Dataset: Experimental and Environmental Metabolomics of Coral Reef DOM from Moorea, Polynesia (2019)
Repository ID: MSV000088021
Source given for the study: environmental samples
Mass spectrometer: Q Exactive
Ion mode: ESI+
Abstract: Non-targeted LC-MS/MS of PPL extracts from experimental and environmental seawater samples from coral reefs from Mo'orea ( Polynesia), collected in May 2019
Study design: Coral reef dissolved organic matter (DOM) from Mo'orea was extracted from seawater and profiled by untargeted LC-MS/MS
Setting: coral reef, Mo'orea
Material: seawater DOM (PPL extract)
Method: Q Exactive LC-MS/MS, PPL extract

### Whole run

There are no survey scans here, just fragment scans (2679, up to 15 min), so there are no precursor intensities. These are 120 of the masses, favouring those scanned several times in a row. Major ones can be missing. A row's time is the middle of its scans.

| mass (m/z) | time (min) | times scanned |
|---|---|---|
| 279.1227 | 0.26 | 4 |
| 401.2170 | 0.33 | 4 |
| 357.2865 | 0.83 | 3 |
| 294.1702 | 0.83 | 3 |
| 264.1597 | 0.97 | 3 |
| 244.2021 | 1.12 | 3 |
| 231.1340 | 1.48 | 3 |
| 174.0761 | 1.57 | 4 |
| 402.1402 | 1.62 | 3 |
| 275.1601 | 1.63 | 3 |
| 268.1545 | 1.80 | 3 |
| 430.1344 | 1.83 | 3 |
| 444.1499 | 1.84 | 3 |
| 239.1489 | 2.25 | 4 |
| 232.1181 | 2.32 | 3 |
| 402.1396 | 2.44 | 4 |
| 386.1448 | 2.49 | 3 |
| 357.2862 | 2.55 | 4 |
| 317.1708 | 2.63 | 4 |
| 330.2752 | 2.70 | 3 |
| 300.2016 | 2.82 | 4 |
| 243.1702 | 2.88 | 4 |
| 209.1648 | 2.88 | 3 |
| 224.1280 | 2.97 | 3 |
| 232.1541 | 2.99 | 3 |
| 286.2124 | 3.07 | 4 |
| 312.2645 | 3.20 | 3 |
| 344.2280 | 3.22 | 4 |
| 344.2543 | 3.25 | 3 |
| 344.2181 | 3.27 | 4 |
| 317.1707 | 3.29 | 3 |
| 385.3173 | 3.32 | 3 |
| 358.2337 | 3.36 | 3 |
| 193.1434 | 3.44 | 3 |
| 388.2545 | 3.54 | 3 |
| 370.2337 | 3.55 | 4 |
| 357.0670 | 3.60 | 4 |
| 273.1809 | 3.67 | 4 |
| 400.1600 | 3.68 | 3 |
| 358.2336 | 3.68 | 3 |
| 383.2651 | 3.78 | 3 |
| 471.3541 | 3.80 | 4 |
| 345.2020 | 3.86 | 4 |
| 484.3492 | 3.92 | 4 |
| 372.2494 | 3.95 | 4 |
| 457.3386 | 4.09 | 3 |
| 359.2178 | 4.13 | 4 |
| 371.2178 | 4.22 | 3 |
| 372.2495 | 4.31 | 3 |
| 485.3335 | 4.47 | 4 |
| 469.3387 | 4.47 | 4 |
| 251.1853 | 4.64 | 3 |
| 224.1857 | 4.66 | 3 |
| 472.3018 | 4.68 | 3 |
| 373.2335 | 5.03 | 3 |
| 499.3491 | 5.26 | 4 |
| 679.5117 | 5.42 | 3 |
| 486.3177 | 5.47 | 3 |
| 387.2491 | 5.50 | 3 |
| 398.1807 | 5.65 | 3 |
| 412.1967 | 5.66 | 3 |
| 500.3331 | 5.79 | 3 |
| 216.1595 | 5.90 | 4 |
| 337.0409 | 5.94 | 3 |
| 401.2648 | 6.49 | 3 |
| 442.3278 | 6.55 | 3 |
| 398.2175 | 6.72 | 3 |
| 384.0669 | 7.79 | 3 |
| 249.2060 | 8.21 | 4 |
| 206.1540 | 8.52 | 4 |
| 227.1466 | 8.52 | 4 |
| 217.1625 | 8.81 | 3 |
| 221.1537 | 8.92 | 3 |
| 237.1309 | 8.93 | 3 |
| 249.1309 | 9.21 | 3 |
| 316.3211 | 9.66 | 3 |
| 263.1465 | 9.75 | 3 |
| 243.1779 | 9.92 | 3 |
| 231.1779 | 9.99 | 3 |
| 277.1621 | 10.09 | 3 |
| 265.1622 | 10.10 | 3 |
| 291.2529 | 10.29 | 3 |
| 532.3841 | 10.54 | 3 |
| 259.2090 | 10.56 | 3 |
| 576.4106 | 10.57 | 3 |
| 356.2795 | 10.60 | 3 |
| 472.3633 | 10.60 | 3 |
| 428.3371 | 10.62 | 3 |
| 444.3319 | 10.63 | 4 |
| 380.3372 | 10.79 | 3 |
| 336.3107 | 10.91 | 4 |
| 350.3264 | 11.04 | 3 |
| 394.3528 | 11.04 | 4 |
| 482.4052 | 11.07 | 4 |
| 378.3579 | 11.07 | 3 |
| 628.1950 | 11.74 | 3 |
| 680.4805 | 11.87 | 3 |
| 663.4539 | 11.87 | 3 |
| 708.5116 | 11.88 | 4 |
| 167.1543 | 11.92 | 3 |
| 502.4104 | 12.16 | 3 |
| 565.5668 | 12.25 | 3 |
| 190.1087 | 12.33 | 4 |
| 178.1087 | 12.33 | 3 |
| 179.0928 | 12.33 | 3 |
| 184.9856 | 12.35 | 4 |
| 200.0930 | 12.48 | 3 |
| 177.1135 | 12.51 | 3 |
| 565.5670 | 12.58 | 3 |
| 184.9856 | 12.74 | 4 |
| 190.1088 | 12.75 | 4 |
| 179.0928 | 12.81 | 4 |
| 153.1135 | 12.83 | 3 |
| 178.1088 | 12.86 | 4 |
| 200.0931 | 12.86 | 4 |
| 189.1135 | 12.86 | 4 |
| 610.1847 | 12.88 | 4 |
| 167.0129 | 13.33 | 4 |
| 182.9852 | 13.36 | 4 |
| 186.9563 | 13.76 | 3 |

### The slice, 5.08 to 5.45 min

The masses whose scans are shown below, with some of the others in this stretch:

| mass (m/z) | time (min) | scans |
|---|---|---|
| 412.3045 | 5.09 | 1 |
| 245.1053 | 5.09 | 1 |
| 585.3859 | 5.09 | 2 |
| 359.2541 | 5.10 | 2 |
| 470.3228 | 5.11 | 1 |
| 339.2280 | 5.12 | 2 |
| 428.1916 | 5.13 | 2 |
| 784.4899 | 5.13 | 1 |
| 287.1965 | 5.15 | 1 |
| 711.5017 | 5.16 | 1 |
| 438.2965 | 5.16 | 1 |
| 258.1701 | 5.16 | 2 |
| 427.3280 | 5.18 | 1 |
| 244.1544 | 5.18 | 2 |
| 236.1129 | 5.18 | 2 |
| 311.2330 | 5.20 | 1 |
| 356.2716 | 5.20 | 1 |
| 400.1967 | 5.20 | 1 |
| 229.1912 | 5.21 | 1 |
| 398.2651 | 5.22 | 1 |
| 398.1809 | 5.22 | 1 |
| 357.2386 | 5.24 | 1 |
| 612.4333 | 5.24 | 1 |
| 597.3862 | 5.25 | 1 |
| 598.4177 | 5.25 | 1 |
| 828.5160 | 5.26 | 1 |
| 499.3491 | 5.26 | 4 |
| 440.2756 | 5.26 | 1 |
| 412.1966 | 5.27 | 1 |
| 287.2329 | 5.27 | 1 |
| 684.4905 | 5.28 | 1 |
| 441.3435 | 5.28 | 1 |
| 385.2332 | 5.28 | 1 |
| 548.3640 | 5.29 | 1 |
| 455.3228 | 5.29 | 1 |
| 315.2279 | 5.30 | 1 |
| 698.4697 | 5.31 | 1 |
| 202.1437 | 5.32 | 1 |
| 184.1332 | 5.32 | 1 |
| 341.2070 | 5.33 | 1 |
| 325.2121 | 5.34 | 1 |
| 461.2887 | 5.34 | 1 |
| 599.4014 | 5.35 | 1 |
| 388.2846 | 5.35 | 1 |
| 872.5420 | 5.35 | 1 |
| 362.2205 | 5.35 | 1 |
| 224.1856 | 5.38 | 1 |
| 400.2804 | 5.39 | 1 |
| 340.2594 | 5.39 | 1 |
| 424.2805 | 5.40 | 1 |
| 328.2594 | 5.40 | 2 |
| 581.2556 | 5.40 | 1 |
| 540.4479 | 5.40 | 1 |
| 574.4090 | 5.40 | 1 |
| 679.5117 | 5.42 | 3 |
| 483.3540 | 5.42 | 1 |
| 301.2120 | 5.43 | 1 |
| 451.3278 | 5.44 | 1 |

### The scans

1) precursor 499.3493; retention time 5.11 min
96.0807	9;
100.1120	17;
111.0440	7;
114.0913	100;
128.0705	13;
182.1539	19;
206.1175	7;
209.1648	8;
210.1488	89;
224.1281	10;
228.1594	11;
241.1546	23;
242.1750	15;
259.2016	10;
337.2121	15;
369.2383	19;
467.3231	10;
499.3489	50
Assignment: Peaks explained: 369.2383 C19H33N2O5+, 241.1546 C12H21N2O3+, 210.1488 C12H20NO2+, 182.1539 C11H20NO+, 114.0913 C6H12NO+, 100.1120 C6H14N+. Ion C25H47N4O6+, likely [M+H]+ of C25H46N4O6; structure open.

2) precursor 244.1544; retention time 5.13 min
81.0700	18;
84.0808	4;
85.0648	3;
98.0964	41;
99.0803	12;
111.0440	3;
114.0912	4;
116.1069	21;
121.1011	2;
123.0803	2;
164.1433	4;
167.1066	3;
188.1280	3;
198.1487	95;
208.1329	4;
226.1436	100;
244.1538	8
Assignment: Ion formula C12H22NO4+; adduct and structure open.

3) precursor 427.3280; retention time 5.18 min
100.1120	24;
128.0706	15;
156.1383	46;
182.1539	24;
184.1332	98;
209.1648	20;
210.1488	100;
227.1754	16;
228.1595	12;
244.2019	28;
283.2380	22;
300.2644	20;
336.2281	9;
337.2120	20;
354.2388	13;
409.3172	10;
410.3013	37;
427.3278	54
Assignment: Peaks explained: 410.3013 C22H40N3O4+, 244.2019 C12H26N3O2+, 210.1488 C12H20NO2+, 184.1332 C10H18NO2+, 156.1383 C9H18NO+, 100.1120 C6H14N+. Ion C22H43N4O4+, likely [M+H]+ of C22H42N4O4; structure open.

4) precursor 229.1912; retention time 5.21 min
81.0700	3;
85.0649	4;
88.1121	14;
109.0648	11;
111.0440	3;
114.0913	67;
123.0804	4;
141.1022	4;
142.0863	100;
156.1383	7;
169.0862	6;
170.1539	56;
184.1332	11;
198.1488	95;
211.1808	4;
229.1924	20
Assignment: Ion formula C12H25N2O2+; adduct and structure open.

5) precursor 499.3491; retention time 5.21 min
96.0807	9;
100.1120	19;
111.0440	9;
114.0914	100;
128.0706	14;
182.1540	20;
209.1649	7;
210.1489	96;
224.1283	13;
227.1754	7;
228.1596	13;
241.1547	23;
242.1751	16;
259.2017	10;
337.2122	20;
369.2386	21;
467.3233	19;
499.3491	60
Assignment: Fragments: 241.1547 C12H21N2O3+, 210.1489 C12H20NO2+, 114.0914 C6H12NO+. Ion C25H47N4O6+, likely [M+H]+ of C25H46N4O6; structure open. Class: Fatty Acyls.

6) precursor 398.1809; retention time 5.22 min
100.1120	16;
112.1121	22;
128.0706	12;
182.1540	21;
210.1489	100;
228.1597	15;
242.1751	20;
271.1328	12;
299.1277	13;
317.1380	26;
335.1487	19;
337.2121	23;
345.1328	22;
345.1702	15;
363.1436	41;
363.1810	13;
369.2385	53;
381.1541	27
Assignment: Assigned product ions: 381.1541 C19H25O8+, 363.1436 C19H23O7+, 317.1380 C18H21O5+, 210.1489 C12H20NO2+. Ion formula C19H28NO8+; adduct and structure open.

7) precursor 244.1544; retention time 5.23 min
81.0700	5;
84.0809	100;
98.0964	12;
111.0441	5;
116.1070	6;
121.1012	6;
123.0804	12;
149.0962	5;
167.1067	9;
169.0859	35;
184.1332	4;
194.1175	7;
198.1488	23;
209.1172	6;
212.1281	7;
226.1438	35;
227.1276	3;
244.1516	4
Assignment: Assigned product ions: 169.0859 C9H13O3+, 84.0809 C5H10N+. Ion formula C12H22NO4+; adduct and structure open.

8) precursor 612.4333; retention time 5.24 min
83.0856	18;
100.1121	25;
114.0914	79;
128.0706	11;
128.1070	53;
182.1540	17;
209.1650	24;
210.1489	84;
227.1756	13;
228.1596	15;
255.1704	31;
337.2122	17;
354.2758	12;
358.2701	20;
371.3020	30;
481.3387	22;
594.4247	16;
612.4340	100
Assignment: Peaks explained: 371.3020 C19H39N4O3+, 255.1704 C13H23N2O3+, 210.1489 C12H20NO2+, 128.1070 C7H14NO+, 114.0914 C6H12NO+, 100.1121 C6H14N+. Ion C31H58N5O7+, likely [M+H]+ of C31H57N5O7; structure open.

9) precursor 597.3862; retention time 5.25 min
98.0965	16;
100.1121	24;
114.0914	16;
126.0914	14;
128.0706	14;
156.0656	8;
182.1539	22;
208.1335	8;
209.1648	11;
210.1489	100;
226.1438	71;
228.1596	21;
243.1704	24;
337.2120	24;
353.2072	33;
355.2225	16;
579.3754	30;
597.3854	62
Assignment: Fragments: 579.3754 C30H51N4O7+, 353.2072 C18H29N2O5+, 226.1438 C12H20NO3+, 210.1489 C12H20NO2+. Formula only (level 4): C30H52N4O8, [M+H]+.

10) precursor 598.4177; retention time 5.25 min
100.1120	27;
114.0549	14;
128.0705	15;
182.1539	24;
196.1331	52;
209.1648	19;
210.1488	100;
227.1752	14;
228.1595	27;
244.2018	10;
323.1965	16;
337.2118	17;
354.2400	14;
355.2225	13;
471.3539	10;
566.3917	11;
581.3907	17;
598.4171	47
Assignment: Peaks explained: 228.1595 C12H22NO3+, 210.1488 C12H20NO2+, 196.1331 C11H18NO2+. Ion C30H56N5O7+, likely [M+H]+ of C30H55N5O7; structure open. Class: Fatty Acyls.

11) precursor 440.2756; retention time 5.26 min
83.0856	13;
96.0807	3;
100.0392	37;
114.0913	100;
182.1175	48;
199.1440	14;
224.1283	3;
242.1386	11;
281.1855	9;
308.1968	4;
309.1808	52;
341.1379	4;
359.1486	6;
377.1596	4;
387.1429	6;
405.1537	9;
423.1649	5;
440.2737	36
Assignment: Fragments: 309.1808 C16H25N2O4+, 182.1175 C10H16NO2+, 114.0913 C6H12NO+. Level 4: C22H37N3O6 | [M+H]+.

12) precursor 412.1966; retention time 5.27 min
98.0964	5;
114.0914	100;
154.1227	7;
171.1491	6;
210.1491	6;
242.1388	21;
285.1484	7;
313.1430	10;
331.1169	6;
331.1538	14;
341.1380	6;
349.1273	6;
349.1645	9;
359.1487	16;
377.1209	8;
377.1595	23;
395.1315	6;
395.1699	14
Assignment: Fragment formulas: 395.1699 C20H27O8+, 377.1595 C20H25O7+, 359.1487 C20H23O6+, 242.1388 C12H20NO4+. Ion formula C20H30NO8+; adduct and structure open.

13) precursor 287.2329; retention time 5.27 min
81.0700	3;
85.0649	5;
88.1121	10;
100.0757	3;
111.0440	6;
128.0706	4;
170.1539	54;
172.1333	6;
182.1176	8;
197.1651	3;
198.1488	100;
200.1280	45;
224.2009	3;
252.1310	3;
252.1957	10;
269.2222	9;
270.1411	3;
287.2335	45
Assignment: Fragment formulas: 200.1280 C10H18NO3+, 198.1488 C11H20NO2+, 170.1539 C10H20NO+. Ion C15H31N2O3+, likely [M+H]+ of C15H30N2O3; structure open.

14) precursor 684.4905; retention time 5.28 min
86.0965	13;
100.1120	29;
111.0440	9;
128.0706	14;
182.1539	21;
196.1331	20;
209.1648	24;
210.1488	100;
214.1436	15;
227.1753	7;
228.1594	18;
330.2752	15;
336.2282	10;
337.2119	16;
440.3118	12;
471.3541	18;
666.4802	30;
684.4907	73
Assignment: Fragment formulas: 666.4802 C35H64N5O7+, 210.1488 C12H20NO2+, 209.1648 C12H21N2O+, 196.1331 C11H18NO2+, 182.1539 C11H20NO+, 100.1120 C6H14N+. Tentative composition C35H66N5O8+.

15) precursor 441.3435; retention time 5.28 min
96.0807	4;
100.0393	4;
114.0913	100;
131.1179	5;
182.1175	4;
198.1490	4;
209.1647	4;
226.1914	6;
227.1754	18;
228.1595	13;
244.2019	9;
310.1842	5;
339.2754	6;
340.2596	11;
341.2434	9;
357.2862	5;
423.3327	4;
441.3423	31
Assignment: Assigned product ions: 341.2434 C18H33N2O4+, 340.2596 C18H34N3O3+, 244.2019 C12H26N3O2+, 228.1595 C12H22NO3+, 227.1754 C12H23N2O2+, 114.0913 C6H12NO+. Tentative composition C23H45N4O4+.

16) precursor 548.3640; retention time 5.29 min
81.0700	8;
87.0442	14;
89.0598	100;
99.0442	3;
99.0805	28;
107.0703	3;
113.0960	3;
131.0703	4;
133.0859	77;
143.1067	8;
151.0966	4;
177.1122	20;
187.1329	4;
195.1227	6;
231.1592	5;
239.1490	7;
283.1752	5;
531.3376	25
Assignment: Fragment formulas: 133.0859 C6H13O3+, 89.0598 C4H9O2+. Ion C24H54NO12+, likely [M+NH4]+ of C24H50O12; structure open.

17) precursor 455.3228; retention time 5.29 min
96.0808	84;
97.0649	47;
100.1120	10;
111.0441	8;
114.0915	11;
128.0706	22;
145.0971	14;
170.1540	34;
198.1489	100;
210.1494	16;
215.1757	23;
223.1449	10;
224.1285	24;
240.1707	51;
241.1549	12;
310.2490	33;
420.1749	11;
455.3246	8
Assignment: Fragment formulas: 240.1707 C12H22N3O2+, 198.1489 C11H20NO2+, 96.0808 C6H10N+. Tentative composition C23H43N4O5+.

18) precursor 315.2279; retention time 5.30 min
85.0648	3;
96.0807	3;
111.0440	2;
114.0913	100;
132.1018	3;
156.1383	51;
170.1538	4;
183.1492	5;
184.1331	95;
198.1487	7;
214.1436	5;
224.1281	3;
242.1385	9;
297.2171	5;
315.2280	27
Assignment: Peaks explained: 184.1331 C10H18NO2+, 156.1383 C9H18NO+, 114.0913 C6H12NO+. Ion C16H31N2O4+, likely [M+H]+ of C16H30N2O4; structure open.
Possible structures for C16H30N2O4 [M+H]+ (probability): CCCCNC(=O)CCCCC(=O)NCCCCCC(=O)O (in silico): 21%; not listed: 79%

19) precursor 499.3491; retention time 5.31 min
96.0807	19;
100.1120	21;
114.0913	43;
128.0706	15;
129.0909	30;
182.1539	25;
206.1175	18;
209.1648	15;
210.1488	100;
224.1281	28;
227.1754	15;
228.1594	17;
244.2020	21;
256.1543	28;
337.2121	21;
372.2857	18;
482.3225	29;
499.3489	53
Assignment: Fragment formulas: 482.3225 C25H44N3O6+, 256.1543 C13H22NO4+, 224.1281 C12H18NO3+, 210.1488 C12H20NO2+, 129.0909 C7H13O2+, 114.0913 C6H12NO+. Ion C25H47N4O6+, likely [M+H]+ of C25H46N4O6; structure open.

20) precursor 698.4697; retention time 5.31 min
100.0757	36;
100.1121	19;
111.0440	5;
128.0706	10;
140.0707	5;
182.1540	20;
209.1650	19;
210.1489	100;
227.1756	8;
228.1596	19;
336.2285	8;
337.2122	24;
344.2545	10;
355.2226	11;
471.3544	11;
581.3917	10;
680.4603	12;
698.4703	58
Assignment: Fragments: 337.2122 C18H29N2O4+, 210.1489 C12H20NO2+, 100.0757 C5H10NO+. Ion C35H64N5O9+; neutral C35H63N5O9, RDBE 7; structure open.

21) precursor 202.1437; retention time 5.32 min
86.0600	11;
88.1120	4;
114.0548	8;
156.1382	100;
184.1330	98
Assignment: Peaks explained: 184.1330 C10H18NO2+, 156.1382 C9H18NO+. Ion C10H20NO3+, likely [M+H]+ of C10H19NO3; structure open.
Possible structures for C10H19NO3 [M+H]+ (probability): 5-oxo-5-(pentylamino)pentanoic acid, CCCCCNC(=O)CCCC(=O)O: 7%; 5-(3-methylbutylamino)-5-oxopentanoic acid, CC(C)CCNC(=O)CCCC(=O)O: 4%; not listed: 89%

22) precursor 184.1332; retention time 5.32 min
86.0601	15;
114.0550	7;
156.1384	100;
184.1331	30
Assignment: Elutes with scan 21, and together they fit one molecule, C10H19NO3, as [M+H]+ there and [M+H-H2O]+ here. So this ion is probably C10H18NO2+.

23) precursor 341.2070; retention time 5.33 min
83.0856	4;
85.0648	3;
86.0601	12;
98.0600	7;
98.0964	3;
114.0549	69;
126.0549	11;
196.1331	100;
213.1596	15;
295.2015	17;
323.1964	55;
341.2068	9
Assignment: Peaks explained: 323.1964 C17H27N2O4+, 295.2015 C16H27N2O3+, 213.1596 C11H21N2O2+, 196.1331 C11H18NO2+, 114.0549 C5H8NO2+, 86.0601 C4H8NO+. Ion formula C17H29N2O5+; adduct and structure open.

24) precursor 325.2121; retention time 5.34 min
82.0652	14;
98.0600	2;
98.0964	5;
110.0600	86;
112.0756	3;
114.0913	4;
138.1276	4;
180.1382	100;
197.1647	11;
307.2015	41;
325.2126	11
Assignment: Fragment formulas: 307.2015 C17H27N2O3+, 180.1382 C11H18NO+, 110.0600 C6H8NO+, 82.0652 C5H8N+. Ion formula C17H29N2O4+; adduct and structure open.

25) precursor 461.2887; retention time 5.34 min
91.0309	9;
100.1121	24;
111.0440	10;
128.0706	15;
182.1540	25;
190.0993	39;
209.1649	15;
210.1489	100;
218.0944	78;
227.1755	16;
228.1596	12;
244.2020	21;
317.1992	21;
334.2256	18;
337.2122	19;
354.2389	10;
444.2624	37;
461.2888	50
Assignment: Losses from the precursor: NH3 to 444.2624. Fragment formulas: 218.0944 C10H17ClNO2+, 210.1489 C12H20NO2+. Ion C22H42ClN4O4+, likely [M+H]+ of C22H41ClN4O4; structure open.

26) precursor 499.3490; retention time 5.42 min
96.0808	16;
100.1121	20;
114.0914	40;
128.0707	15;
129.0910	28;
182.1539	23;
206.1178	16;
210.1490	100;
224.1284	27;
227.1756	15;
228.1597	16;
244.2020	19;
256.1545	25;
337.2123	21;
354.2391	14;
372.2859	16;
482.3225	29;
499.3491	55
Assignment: Assigned product ions: 210.1490 C12H20NO2+, 114.0914 C6H12NO+. Ion C25H47N4O6+, likely [M+H]+ of C25H46N4O6; structure open. Class: Fatty Acyls.

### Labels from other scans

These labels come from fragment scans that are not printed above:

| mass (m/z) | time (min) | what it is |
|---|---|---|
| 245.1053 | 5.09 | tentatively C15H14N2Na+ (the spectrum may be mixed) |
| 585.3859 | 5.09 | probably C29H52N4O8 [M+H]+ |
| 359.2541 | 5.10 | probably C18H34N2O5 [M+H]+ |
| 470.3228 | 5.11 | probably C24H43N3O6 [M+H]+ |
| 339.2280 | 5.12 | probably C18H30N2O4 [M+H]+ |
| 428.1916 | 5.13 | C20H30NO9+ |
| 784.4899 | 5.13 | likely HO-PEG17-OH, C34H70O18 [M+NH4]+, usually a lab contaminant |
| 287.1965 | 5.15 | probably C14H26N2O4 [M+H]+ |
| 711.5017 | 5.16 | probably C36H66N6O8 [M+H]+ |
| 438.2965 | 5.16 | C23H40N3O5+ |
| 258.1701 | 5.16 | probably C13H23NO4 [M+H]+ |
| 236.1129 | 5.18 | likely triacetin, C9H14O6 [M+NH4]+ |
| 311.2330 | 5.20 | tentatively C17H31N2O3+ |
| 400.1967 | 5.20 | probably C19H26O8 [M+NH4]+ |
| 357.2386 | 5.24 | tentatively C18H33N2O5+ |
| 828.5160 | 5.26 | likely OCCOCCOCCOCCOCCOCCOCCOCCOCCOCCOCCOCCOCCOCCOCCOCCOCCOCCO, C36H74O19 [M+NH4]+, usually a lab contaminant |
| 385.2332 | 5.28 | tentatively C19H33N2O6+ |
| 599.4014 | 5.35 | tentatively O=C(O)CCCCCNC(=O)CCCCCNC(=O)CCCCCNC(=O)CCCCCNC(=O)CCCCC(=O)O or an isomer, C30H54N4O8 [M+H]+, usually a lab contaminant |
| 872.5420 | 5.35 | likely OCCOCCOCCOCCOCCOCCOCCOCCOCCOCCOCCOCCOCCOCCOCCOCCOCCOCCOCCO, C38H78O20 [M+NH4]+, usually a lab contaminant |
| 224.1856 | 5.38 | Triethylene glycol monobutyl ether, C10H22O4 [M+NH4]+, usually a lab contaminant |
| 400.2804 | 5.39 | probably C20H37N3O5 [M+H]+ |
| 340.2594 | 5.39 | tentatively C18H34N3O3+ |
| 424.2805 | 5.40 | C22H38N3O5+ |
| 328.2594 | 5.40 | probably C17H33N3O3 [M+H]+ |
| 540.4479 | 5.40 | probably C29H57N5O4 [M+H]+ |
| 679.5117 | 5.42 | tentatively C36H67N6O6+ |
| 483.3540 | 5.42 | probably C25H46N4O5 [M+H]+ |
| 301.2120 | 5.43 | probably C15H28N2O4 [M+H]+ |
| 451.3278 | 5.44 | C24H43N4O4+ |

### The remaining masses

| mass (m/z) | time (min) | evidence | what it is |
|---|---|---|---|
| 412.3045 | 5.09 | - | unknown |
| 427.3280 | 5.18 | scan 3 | probably C22H42N4O4 [M+H]+ |
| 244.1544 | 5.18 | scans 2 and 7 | C12H22NO4+ |
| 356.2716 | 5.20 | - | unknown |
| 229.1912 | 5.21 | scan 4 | C12H25N2O2+ |
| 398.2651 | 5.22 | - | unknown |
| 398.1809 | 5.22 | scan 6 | C19H28NO8+ |
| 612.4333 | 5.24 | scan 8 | probably C31H57N5O7 [M+H]+ |
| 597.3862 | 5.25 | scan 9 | probably C30H52N4O8 [M+H]+ |
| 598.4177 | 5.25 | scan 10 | probably C30H55N5O7 [M+H]+ |
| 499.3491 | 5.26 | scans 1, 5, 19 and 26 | probably C25H46N4O6 [M+H]+ |
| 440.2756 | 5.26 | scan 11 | probably C22H37N3O6 [M+H]+ |
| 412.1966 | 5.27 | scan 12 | C20H30NO8+ |
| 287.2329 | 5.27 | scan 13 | probably C15H30N2O3 [M+H]+ |
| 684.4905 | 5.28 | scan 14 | tentatively C35H66N5O8+ |
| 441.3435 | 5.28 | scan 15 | tentatively C23H45N4O4+ |
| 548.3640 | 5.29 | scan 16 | probably C24H50O12 [M+NH4]+, in a PEG-type series, so probably a contaminant |
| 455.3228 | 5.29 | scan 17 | tentatively C23H43N4O5+ |
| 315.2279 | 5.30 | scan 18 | probably C16H30N2O4 [M+H]+ |
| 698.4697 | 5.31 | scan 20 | C35H64N5O9+ |
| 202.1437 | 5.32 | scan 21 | probably C10H19NO3 [M+H]+ |
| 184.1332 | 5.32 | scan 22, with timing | probably [M+H-H2O]+ of the molecule that gives 202.1437 (C10H19NO3) |
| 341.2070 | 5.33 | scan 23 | C17H29N2O5+ |
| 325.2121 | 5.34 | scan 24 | C17H29N2O4+ |
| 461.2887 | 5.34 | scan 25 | probably C22H41ClN4O4 [M+H]+ |
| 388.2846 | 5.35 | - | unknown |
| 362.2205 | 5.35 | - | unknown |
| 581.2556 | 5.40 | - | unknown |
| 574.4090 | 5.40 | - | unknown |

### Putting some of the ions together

- At 5.32 min, 2 masses probably come from one molecule, C10H19NO3: 202.1437 [M+H]+ and 184.1332 [M+H-H2O]+.